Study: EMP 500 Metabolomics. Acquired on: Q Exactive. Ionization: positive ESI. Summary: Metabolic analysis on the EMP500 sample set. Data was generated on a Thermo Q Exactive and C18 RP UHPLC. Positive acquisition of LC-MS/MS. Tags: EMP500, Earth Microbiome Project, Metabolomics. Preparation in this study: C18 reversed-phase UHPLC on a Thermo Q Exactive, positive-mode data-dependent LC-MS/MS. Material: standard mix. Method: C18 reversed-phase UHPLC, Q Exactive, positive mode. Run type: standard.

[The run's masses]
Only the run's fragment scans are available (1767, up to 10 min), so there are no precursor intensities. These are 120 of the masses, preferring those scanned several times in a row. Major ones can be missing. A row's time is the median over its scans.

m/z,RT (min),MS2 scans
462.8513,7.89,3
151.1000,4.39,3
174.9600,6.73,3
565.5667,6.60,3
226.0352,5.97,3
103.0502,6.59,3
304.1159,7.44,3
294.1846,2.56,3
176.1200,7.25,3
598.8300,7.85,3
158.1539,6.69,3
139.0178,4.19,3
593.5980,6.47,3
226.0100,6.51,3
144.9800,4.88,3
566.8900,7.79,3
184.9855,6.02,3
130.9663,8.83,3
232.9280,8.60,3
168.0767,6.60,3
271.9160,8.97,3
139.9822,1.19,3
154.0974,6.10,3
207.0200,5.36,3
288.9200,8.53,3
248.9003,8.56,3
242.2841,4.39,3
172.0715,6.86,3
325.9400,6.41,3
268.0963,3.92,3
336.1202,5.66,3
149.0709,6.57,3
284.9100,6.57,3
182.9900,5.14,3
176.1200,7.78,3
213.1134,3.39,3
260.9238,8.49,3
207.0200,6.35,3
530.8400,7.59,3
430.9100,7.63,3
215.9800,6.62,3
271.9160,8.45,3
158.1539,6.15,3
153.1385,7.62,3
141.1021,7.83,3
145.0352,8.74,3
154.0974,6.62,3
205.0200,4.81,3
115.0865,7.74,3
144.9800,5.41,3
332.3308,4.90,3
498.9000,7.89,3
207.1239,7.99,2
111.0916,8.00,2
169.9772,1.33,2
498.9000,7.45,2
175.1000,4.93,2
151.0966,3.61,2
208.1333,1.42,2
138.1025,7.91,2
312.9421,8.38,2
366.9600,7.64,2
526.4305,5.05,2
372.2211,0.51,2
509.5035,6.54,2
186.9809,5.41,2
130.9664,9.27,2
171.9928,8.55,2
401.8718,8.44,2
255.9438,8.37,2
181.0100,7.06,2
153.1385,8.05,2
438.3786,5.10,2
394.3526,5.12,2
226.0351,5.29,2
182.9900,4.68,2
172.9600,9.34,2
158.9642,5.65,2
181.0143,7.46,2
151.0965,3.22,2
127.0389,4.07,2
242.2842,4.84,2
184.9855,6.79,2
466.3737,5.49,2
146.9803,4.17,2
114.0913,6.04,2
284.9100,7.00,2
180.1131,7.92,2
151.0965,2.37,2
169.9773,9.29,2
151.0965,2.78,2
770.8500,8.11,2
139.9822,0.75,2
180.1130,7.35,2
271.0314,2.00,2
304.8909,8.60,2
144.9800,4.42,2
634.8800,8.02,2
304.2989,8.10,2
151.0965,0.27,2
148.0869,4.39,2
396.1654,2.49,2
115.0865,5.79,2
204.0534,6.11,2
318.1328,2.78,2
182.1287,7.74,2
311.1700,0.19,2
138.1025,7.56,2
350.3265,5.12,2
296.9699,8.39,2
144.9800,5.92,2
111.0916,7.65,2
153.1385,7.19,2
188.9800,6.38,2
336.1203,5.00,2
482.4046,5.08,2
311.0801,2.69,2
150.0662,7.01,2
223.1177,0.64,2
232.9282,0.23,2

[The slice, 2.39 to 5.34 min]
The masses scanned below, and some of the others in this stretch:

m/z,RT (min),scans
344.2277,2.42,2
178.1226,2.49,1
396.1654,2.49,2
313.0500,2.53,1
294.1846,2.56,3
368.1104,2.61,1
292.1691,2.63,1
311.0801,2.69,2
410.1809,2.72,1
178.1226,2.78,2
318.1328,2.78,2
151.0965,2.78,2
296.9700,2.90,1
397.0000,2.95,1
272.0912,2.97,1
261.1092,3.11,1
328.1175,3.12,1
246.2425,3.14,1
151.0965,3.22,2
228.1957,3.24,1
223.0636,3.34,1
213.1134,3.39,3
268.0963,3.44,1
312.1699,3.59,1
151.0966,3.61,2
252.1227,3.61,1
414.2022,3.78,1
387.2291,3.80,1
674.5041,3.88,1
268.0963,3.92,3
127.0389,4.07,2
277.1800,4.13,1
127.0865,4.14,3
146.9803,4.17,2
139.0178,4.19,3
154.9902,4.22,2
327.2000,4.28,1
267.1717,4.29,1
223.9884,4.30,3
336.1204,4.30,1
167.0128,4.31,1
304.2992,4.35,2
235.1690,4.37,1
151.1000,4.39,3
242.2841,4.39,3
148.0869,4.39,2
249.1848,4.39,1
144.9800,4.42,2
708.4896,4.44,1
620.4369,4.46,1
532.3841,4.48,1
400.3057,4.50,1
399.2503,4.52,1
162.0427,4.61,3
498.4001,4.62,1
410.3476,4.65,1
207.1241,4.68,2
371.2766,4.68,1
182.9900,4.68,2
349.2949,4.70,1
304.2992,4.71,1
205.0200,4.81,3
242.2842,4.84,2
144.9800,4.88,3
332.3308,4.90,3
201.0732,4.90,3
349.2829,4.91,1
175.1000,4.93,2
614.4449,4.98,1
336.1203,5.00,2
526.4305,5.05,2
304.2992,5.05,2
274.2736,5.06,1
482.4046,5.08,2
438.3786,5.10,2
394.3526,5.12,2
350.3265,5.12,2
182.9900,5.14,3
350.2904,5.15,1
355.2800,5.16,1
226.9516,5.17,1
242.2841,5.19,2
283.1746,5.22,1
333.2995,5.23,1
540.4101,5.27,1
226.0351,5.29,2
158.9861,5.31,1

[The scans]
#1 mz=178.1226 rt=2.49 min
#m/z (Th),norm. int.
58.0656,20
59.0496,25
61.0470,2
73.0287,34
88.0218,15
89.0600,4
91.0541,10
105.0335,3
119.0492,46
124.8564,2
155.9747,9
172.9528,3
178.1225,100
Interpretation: The ion is C11H16NO+.
Structure candidates for C11H16NO [M]+, most likely first: trimethyl(phenacyl)azanium, C[N+](C)(C)CC(=O)c1ccccc1, p=0.40; (2-formylphenyl)methyl-trimethylazanium, C[N+](C)(C)Cc1ccccc1C=O, p=0.14; (3-formylphenyl)methyl-trimethylazanium, C[N+](C)(C)Cc1cccc(C=O)c1, p=0.10; (4-formylphenyl)methyl-trimethylazanium, C[N+](C)(C)Cc1ccc(C=O)cc1, p=0.03; not listed, p=0.33
Assigned peaks: 58.0656 = C3H8N+; 59.0496 = C3H7O+; 91.0541 = C7H7+ loss of C4H9NO; 105.0335 = C7H5O+ loss of C4H11N; 119.0492 = C8H7O+ loss of C3H9N; 178.1225 = precursor

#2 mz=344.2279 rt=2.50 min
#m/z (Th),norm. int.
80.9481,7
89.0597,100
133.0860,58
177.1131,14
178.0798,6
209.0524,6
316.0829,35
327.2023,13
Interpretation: C14H30O8, seen as [M+NH4]+; assigned to heptaethylene glycol, OCCOCCOCCOCCOCCOCCOCCO.
Structure candidates for C14H30O8 [M+NH4]+, most likely first: heptaethylene glycol, OCCOCCOCCOCCOCCOCCOCCO, p=0.93; not listed, p=0.07
Assigned peaks: 89.0597 = C4H9O2+ (*CCOCCO); 133.0860 = C6H13O3+ (*CCOCCOCCO); 177.1131 = C8H17O4+ (*CCOCCOCCOCCO); 327.2023 = C14H31O8+ loss of NH3

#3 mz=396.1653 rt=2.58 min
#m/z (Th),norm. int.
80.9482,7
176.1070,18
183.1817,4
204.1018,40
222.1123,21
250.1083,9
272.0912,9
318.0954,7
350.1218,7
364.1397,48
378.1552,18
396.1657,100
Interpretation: Tentative composition C19H26NO8+.
Assigned peaks: 176.1070 = C11H14NO+; 204.1018 = C12H14NO2+; 222.1123 = C12H16NO3+; 250.1083 = C13H16NO4+; 318.0954 = C16H16NO6+; 350.1218 = C17H20NO7+ loss of C2H6O; 364.1397 = C18H22NO7+ loss of CH4O; 378.1552 = C19H24NO7+ loss of H2O; 396.1657 = precursor

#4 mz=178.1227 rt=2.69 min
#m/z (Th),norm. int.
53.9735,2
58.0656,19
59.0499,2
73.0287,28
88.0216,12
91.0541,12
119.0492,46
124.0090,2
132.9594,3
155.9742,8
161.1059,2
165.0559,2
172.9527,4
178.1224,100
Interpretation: The ion is C11H16NO+.
Structure candidates for C11H16NO [M]+, most likely first: trimethyl(phenacyl)azanium, C[N+](C)(C)CC(=O)c1ccccc1, p=0.40; (2-formylphenyl)methyl-trimethylazanium, C[N+](C)(C)Cc1ccccc1C=O, p=0.14; (3-formylphenyl)methyl-trimethylazanium, C[N+](C)(C)Cc1cccc(C=O)c1, p=0.10; (4-formylphenyl)methyl-trimethylazanium, C[N+](C)(C)Cc1ccc(C=O)cc1, p=0.03; not listed, p=0.33
Assigned peaks: 58.0656 = C3H8N+; 91.0541 = C7H7+ loss of C4H9NO; 119.0492 = C8H7O+ loss of C3H9N; 178.1224 = precursor

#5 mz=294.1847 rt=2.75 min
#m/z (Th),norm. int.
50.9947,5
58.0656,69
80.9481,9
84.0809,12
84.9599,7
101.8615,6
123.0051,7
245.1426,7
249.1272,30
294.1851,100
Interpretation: The ion is C20H24NO+.
Assigned peaks: 58.0656 = C3H8N+; 84.0809 = C5H10N+; 249.1272 = C18H17O+ loss of C2H7N; 294.1851 = precursor

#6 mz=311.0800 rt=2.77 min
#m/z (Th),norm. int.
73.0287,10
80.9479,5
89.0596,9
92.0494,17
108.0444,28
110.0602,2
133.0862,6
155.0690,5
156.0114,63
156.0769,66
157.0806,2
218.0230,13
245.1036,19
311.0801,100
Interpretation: Neutral formula C12H14N4O4S ([M+H]+); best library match Sulfadimethoxine, SMILES COc1cc(NS(=O)(=O)c2ccc(N)cc2)nc(OC)n1. The isomer Sulfadoxine (COc1ncnc(NS(=O)(=O)c2ccc(N)cc2)c1OC) fits about as well. (Benzenoids / Benzene and substituted derivatives).
Assigned peaks: 92.0494 = C6H6N+; 108.0444 = C6H6NO+; 110.0602 = C6H8NO+; 156.0114 = C6H6NO2S+; 156.0769 = C6H10N3O2+; 218.0230 = C6H8N3O4S+ loss of C6H7N; 245.1036 = C12H13N4O2+ loss of H2O2S; 311.0801 = precursor

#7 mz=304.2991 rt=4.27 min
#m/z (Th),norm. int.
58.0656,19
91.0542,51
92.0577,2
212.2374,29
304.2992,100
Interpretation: Likely Benzododecinium, CCCCCCCCCCCC[N+](C)(C)Cc1ccccc1 or a close isomer (C21H38N, [M]+).
Assigned peaks: 58.0656 = C3H8N+; 91.0542 = C7H7+; 212.2374 = C14H30N+ loss of C7H8; 304.2992 = precursor

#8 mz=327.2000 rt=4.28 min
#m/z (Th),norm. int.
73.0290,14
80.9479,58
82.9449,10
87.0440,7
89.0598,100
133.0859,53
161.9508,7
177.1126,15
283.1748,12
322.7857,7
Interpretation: Likely heptaethylene glycol, OCCOCCOCCOCCOCCOCCOCCO (C14H30O8, [M+H]+). Class: Organooxygen compounds.
Structure candidates for C14H30O8 [M+H]+, most likely first: heptaethylene glycol, OCCOCCOCCOCCOCCOCCOCCO, p=0.71; not listed, p=0.29
Assigned peaks: 73.0290 = C3H5O2+; 87.0440 = C4H7O2+; 89.0598 = C4H9O2+ (*CCOCCO); 133.0859 = C6H13O3+ (*CCOCCOCCO); 177.1126 = C8H17O4+ (*CCOCCOCCOCCO); 283.1748 = C12H27O7+ loss of C2H4O

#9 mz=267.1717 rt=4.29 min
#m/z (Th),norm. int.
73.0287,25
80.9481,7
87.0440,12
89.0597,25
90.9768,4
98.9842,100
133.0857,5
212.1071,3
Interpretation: Small ions: 89.0597 C4H9O2+, 87.0440 C4H7O2+, 73.0287 C3H5O2+. Often a marker: 89.0597 (polyethylene glycol unit); isomers are possible. Candidate ion formulas, none certain: C12H28O4P+, score 0.68; C14H28KO2+, score 0.10. The first would be C12H27O4P as [M+H]+.

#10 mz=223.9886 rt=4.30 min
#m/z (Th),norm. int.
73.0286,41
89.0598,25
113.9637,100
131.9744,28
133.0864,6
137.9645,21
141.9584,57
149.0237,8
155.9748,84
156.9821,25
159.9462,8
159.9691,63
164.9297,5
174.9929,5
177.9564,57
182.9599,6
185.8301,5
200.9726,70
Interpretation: Reads as inorganic or metal-containing ion.

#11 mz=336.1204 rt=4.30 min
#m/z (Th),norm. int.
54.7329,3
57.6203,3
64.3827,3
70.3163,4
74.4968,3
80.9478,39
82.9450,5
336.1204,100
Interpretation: The ion is C18H19NNaO4+. This ion alone may not settle the call.

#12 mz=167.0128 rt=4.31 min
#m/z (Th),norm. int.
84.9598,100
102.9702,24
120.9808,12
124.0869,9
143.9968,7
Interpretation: Reads as inorganic or metal-containing ion.

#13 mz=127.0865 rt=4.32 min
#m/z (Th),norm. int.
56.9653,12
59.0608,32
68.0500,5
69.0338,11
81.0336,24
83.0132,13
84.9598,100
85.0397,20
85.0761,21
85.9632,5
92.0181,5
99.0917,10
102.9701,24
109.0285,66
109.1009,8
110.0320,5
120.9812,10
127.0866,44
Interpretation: C6H11N2O+; most likely C6H10N2O as [M+H]+. No structure assigned.

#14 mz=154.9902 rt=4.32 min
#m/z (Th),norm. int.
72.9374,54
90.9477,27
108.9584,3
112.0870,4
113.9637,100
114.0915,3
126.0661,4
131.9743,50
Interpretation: Reads as inorganic or metal-containing ion.

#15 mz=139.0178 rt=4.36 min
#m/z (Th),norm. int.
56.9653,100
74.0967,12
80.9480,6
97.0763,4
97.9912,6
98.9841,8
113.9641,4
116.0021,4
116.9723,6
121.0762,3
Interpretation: Reads as inorganic or metal-containing ion.

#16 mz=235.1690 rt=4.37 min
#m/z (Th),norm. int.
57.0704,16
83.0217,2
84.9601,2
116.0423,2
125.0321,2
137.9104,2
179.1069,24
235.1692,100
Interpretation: Likely 3,5-Ditert-butyl-4-hydroxybenzaldehyde, CC(C)(C)c1cc(C=O)cc(C(C)(C)C)c1O (C15H22O2, [M+H]+).
Structure candidates for C15H22O2 [M+H]+, most likely first: 3,5-Ditert-butyl-4-hydroxybenzaldehyde, CC(C)(C)c1cc(C=O)cc(C(C)(C)C)c1O, p=0.76; 3,5-Di-tert-butylsalicylaldehyde, CC(C)(C)c1cc(C=O)c(O)c(C(C)(C)C)c1, p=0.11; not listed, p=0.13
Assigned peaks: 57.0704 = C4H9+ (*C(C)(C)C); 179.1069 = C11H15O2+ (*c1cc(C=O)cc(C(C)(C)C)c1O); 235.1692 = precursor

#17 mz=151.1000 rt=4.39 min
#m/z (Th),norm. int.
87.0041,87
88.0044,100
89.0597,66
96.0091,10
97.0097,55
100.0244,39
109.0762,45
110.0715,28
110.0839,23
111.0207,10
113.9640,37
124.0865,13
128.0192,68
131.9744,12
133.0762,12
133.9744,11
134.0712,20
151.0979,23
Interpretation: Unknown.

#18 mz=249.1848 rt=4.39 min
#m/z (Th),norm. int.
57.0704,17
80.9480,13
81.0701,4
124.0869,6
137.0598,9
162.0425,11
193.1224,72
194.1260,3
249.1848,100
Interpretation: Tentatively 3',5'-Bis(tert-butyl)-4'-hydroxyacetophenone, CC(=O)c1cc(C(C)(C)C)c(O)c(C(C)(C)C)c1 (C16H24O2, [M+H]+).
Structure candidates for C16H24O2 [M+H]+, most likely first: 3',5'-Bis(tert-butyl)-4'-hydroxyacetophenone, CC(=O)c1cc(C(C)(C)C)c(O)c(C(C)(C)C)c1, p=0.70; methyl 3,5-ditert-butylbenzoate, COC(=O)c1cc(C(C)(C)C)cc(C(C)(C)C)c1, p=0.06; 3,5-ditert-butyl-2-methoxybenzaldehyde, COc1c(C=O)cc(C(C)(C)C)cc1C(C)(C)C, p=0.04; not listed, p=0.20
Assigned peaks: 57.0704 = C4H9+; 81.0701 = C6H9+; 137.0598 = C8H9O2+; 193.1224 = C12H17O2+ loss of C4H8; 249.1848 = precursor

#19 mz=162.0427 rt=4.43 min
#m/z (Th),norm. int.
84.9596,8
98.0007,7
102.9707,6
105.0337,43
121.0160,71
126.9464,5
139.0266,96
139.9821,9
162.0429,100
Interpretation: Likely calcium adduct ion: CaC2H10N4O2+.

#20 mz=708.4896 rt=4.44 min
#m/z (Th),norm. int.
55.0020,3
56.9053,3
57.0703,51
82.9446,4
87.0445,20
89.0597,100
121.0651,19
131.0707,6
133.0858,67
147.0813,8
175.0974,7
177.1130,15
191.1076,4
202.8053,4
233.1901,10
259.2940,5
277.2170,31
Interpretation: Likely Octoxynol-11, CC(C)(C)CC(C)(C)c1ccc(OCCOCCOCCOCCOCCOCCOCCOCCOCCOCCOCCO)cc1 (C36H66O12, [M+NH4]+). Class: Benzene and substituted derivatives.
Structure candidates for C36H66O12 [M+NH4]+, most likely first: Octoxynol-11, CC(C)(C)CC(C)(C)c1ccc(OCCOCCOCCOCCOCCOCCOCCOCCOCCOCCOCCO)cc1, p=0.75; CCCCCCCCc1ccc(OCCOCCOCCOCCOCCOCCOCCOCCOCCOCCOCCO)cc1, p=0.03; not listed, p=0.22
Assigned peaks: 57.0703 = C4H9+ (*C(C)(C)C); 87.0445 = C4H7O2+; 89.0597 = C4H9O2+ (*CCOCCO); 121.0651 = C8H9O+; 131.0707 = C6H11O3+; 133.0858 = C6H13O3+ (*CCOCCOCCO); 147.0813 = C10H11O+; 175.0974 = C8H15O4+; 177.1130 = C8H17O4+ (*CCOCCOCCOCCO); 191.1076 = C12H15O2+; 233.1901 = C16H25O+ (*CCOc1ccc(C(C)(C)CC(C)(C)C)cc1); 277.2170 = C18H29O2+ (*CCOCCOc1ccc(C(C)(C)CC(C)(C)C)cc1)

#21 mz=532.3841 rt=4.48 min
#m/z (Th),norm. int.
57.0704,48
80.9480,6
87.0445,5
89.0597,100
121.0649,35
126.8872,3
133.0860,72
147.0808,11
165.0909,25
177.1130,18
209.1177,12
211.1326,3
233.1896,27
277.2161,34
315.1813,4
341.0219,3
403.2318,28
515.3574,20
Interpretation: Likely CC(C)(C)CC(C)(C)c1ccc(OCCOCCOCCOCCOCCOCCOCCO)cc1 (C28H50O8, [M+NH4]+). Class: Benzene and substituted derivatives.
Structure candidates for C28H50O8 [M+NH4]+, most likely first: CC(C)(C)CC(C)(C)c1ccc(OCCOCCOCCOCCOCCOCCOCCO)cc1, p=0.77; not listed, p=0.23
Assigned peaks: 57.0704 = C4H9+ (*C(C)(C)C); 87.0445 = C4H7O2+; 121.0649 = C8H9O+; 147.0808 = C10H11O+; 165.0909 = C10H13O2+; 209.1177 = C12H17O3+; 233.1896 = C16H25O+ (*CCOc1ccc(C(C)(C)CC(C)(C)C)cc1); 277.2161 = C18H29O2+ (*CCOCCOc1ccc(C(C)(C)CC(C)(C)C)cc1); 403.2318 = C20H35O8+ (*c1ccc(OCCOCCOCCOCCOCCOCCOCCO)cc1); 515.3574 = C28H51O8+ loss of NH3

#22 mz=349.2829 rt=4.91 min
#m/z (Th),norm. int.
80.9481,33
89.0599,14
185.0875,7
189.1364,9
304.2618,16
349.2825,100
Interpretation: Losses from the precursor: CH3NO to 304.2618. Small ions: 89.0599 C4H9O2+. Often a marker: 89.0599 (polyethylene glycol unit); isomers are possible.

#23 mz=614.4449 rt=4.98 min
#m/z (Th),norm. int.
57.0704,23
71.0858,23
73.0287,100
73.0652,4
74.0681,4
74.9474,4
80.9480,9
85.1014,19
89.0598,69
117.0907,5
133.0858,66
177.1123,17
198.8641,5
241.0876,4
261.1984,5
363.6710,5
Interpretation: Small ions: 89.0598 C4H9O2+, 85.1014 C6H13+, 73.0287 C3H5O2+, 71.0858 C5H11+, 57.0704 C4H9+. Often a marker: 89.0598 (polyethylene glycol unit); isomers are possible. Candidate ion formulas, none certain: C30H64NO11+, score 0.17.

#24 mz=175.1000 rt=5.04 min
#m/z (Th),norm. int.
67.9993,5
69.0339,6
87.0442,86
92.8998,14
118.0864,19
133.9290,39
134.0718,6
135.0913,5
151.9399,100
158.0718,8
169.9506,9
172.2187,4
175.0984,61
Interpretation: Not annotated.

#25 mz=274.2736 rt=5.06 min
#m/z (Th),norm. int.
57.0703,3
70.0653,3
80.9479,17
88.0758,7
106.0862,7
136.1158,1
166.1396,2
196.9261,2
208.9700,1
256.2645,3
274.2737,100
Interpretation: The ion is C16H36NO2+. Class: Fatty Acyls.
Assigned peaks: 57.0703 = C4H9+; 256.2645 = C16H34NO+ loss of H2O; 274.2737 = precursor

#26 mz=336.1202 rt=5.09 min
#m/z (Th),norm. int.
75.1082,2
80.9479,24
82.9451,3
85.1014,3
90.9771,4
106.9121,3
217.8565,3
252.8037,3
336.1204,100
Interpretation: The ion is C18H19NNaO4+. This ion alone may not settle the call.

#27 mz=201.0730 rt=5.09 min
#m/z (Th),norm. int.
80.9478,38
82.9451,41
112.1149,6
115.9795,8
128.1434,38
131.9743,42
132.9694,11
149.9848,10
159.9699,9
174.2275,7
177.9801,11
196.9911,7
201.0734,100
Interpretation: Reads as inorganic or metal-containing ion.

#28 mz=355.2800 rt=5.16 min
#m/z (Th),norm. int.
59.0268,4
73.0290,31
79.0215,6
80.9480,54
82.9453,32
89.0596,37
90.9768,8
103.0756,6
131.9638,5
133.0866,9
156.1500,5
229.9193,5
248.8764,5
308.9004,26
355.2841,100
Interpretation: Tentative composition C19H40NaO4+. This ion alone may not settle the call.

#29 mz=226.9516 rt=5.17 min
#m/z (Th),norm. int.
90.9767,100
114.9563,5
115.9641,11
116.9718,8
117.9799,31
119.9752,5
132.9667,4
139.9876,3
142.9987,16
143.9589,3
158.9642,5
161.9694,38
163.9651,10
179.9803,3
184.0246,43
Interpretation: Reads as salt cluster ion.

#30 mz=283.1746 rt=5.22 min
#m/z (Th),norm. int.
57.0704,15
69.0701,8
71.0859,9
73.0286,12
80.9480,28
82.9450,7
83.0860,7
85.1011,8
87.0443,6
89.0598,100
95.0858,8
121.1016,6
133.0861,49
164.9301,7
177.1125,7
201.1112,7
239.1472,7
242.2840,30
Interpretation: Likely Hexaethylene glycol, OCCOCCOCCOCCOCCOCCO (C12H26O7, [M+H]+).
Structure candidates for C12H26O7 [M+H]+, most likely first: Hexaethylene glycol, OCCOCCOCCOCCOCCOCCO, p=0.86; not listed, p=0.14
Assigned peaks: 57.0704 = C4H9+; 69.0701 = C5H9+; 71.0859 = C5H11+; 73.0286 = C3H5O2+; 83.0860 = C6H11+; 85.1011 = C6H13+; 87.0443 = C4H7O2+; 89.0598 = C4H9O2+ (*CCOCCO); 95.0858 = C7H11+; 121.1016 = C9H13+; 133.0861 = C6H13O3+ (*CCOCCOCCO); 177.1125 = C8H17O4+ (*CCOCCOCCOCCO); 201.1112 = C10H17O4+

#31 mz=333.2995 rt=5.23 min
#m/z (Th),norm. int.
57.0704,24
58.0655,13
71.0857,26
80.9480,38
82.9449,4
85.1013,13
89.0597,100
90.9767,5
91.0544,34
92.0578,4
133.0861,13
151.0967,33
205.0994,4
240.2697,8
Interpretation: Tentatively 2-[2-(2-tridecoxyethoxy)ethoxy]ethanol, CCCCCCCCCCCCCOCCOCCOCCO or a related isomer (C19H40O4, [M+H]+). Class: Organooxygen compounds.
Assigned peaks: 57.0704 = C4H9+; 71.0857 = C5H11+; 85.1013 = C6H13+; 91.0544 = C7H7+; 151.0967 = C6H15O4+

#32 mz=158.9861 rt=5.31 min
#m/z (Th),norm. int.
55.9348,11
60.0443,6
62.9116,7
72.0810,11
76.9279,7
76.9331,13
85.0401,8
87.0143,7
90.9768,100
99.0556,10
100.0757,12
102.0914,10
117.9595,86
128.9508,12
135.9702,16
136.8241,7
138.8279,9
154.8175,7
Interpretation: Reads as inorganic or metal-containing ion. This scan alone may not settle the call.

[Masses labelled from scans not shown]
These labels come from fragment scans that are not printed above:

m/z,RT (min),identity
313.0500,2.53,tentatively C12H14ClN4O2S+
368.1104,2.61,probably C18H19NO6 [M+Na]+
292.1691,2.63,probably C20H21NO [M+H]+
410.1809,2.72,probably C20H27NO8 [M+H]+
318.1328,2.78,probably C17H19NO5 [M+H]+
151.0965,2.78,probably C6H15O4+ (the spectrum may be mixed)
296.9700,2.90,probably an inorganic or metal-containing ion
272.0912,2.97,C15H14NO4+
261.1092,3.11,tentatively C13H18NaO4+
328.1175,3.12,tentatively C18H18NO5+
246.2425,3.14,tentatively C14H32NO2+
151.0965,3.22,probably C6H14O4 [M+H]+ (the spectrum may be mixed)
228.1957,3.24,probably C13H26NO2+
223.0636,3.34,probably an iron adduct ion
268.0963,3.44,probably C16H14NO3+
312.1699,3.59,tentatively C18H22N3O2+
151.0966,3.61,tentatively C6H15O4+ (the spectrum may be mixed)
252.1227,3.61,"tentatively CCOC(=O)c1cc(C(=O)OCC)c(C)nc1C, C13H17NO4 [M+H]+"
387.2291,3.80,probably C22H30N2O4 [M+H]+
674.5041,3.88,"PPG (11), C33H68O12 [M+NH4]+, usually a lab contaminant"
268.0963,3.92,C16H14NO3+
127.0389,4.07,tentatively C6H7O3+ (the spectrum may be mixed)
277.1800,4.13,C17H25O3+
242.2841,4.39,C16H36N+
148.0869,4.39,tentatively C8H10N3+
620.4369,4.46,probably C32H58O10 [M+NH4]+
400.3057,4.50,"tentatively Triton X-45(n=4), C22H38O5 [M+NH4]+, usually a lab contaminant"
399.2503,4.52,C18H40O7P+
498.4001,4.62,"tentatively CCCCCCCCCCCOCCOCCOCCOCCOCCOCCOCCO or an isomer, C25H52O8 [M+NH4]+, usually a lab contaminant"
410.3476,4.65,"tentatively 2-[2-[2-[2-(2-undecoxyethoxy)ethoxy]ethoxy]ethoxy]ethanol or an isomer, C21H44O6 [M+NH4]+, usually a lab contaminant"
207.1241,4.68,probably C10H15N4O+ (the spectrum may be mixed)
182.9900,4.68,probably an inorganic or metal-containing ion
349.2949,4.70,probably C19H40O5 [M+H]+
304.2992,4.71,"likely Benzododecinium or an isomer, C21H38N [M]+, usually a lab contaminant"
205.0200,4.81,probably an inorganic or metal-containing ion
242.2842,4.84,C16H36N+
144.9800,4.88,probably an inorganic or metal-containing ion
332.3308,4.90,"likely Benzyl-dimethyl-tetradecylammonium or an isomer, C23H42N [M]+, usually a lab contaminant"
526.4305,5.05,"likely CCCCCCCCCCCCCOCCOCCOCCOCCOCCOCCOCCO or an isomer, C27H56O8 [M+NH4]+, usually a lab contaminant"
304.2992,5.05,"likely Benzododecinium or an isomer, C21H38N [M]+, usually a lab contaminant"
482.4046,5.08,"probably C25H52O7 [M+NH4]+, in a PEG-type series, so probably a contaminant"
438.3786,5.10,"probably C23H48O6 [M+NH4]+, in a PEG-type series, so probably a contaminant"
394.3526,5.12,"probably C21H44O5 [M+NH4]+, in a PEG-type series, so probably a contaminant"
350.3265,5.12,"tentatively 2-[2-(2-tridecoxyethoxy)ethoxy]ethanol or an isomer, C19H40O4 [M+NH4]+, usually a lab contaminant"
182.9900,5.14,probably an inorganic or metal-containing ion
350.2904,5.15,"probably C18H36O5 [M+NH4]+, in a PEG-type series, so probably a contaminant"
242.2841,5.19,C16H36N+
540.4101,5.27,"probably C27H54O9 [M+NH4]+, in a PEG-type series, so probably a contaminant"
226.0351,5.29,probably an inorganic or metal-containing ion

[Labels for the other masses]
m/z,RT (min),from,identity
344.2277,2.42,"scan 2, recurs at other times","heptaethylene glycol, C14H30O8 [M+NH4]+, usually a lab contaminant (perhaps background, or a peak's tail)"
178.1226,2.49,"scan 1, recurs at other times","C11H16NO+ (perhaps background, or a peak's tail)"
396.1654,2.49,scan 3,tentatively C19H26NO8+
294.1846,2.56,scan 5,C20H24NO+
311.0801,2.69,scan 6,"putatively Sulfadimethoxine or an isomer, C12H14N4O4S [M+H]+, often an added standard"
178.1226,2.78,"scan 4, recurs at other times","C11H16NO+ (perhaps background, or a peak's tail)"
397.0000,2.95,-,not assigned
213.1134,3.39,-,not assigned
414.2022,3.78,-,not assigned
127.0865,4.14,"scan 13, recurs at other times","probably C6H10N2O [M+H]+ (perhaps background, or a peak's tail)"
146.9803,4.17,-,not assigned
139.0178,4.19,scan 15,probably an inorganic or metal-containing ion
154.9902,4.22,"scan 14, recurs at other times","probably an inorganic or metal-containing ion (perhaps background, or a peak's tail)"
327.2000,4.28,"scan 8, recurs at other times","likely heptaethylene glycol, C14H30O8 [M+H]+, usually a lab contaminant (perhaps background, or a peak's tail)"
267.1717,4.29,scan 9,not assigned
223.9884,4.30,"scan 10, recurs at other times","probably an inorganic or metal-containing ion (perhaps background, or a peak's tail)"
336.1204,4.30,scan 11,probably C18H19NNaO4+
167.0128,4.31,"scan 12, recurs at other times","probably an inorganic or metal-containing ion (perhaps background, or a peak's tail)"
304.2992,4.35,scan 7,"likely Benzododecinium or an isomer, C21H38N [M]+, usually a lab contaminant"
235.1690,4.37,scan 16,"likely 3,5-Ditert-butyl-4-hydroxybenzaldehyde, C15H22O2 [M+H]+, usually a lab contaminant"
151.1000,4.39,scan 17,not assigned
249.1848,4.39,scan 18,"tentatively 3',5'-Bis(tert-butyl)-4'-hydroxyacetophenone, C16H24O2 [M+H]+, usually a lab contaminant"
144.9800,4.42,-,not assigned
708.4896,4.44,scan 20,"likely Octoxynol-11, C36H66O12 [M+NH4]+, usually a lab contaminant"
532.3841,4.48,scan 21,"likely CC(C)(C)CC(C)(C)c1ccc(OCCOCCOCCOCCOCCOCCOCCO)cc1, C28H50O8 [M+NH4]+, usually a lab contaminant"
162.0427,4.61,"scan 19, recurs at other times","probably a calcium adduct ion (perhaps background, or a peak's tail)"
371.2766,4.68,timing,probably [M+Na]+ of the molecule that gives 349.2949 (C19H40O5)
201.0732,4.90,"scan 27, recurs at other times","probably an inorganic or metal-containing ion (perhaps background, or a peak's tail)"
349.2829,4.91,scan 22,not assigned
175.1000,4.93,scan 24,not assigned
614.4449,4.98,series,"likely an ethoxylated polymer, in a series with steps of C2H4O"
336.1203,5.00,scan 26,probably C18H19NNaO4+
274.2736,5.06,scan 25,C16H36NO2+
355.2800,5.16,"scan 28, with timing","probably [M+Na]+ of the molecule that gives 333.2995 (tentatively 2-[2-(2-tridecoxyethoxy)ethoxy]ethanol or an isomer), usually a lab contaminant"
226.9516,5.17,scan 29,probably a salt cluster ion
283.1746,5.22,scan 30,"likely Hexaethylene glycol, C12H26O7 [M+H]+, usually a lab contaminant"
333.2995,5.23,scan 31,"tentatively 2-[2-(2-tridecoxyethoxy)ethoxy]ethanol or an isomer, C19H40O4 [M+H]+, usually a lab contaminant"
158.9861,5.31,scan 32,probably an inorganic or metal-containing ion

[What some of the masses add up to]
- At 4.70 min, 2 masses probably come from one molecule, C19H40O5: 349.2949 [M+H]+ and 371.2766 [M+Na]+.
- At 5.23 min, 2 masses probably come from one molecule, tentatively 2-[2-(2-tridecoxyethoxy)ethoxy]ethanol or an isomer (C19H40O4), usually a lab contaminant: 333.2995 [M+H]+ and 355.2800 [M+Na]+.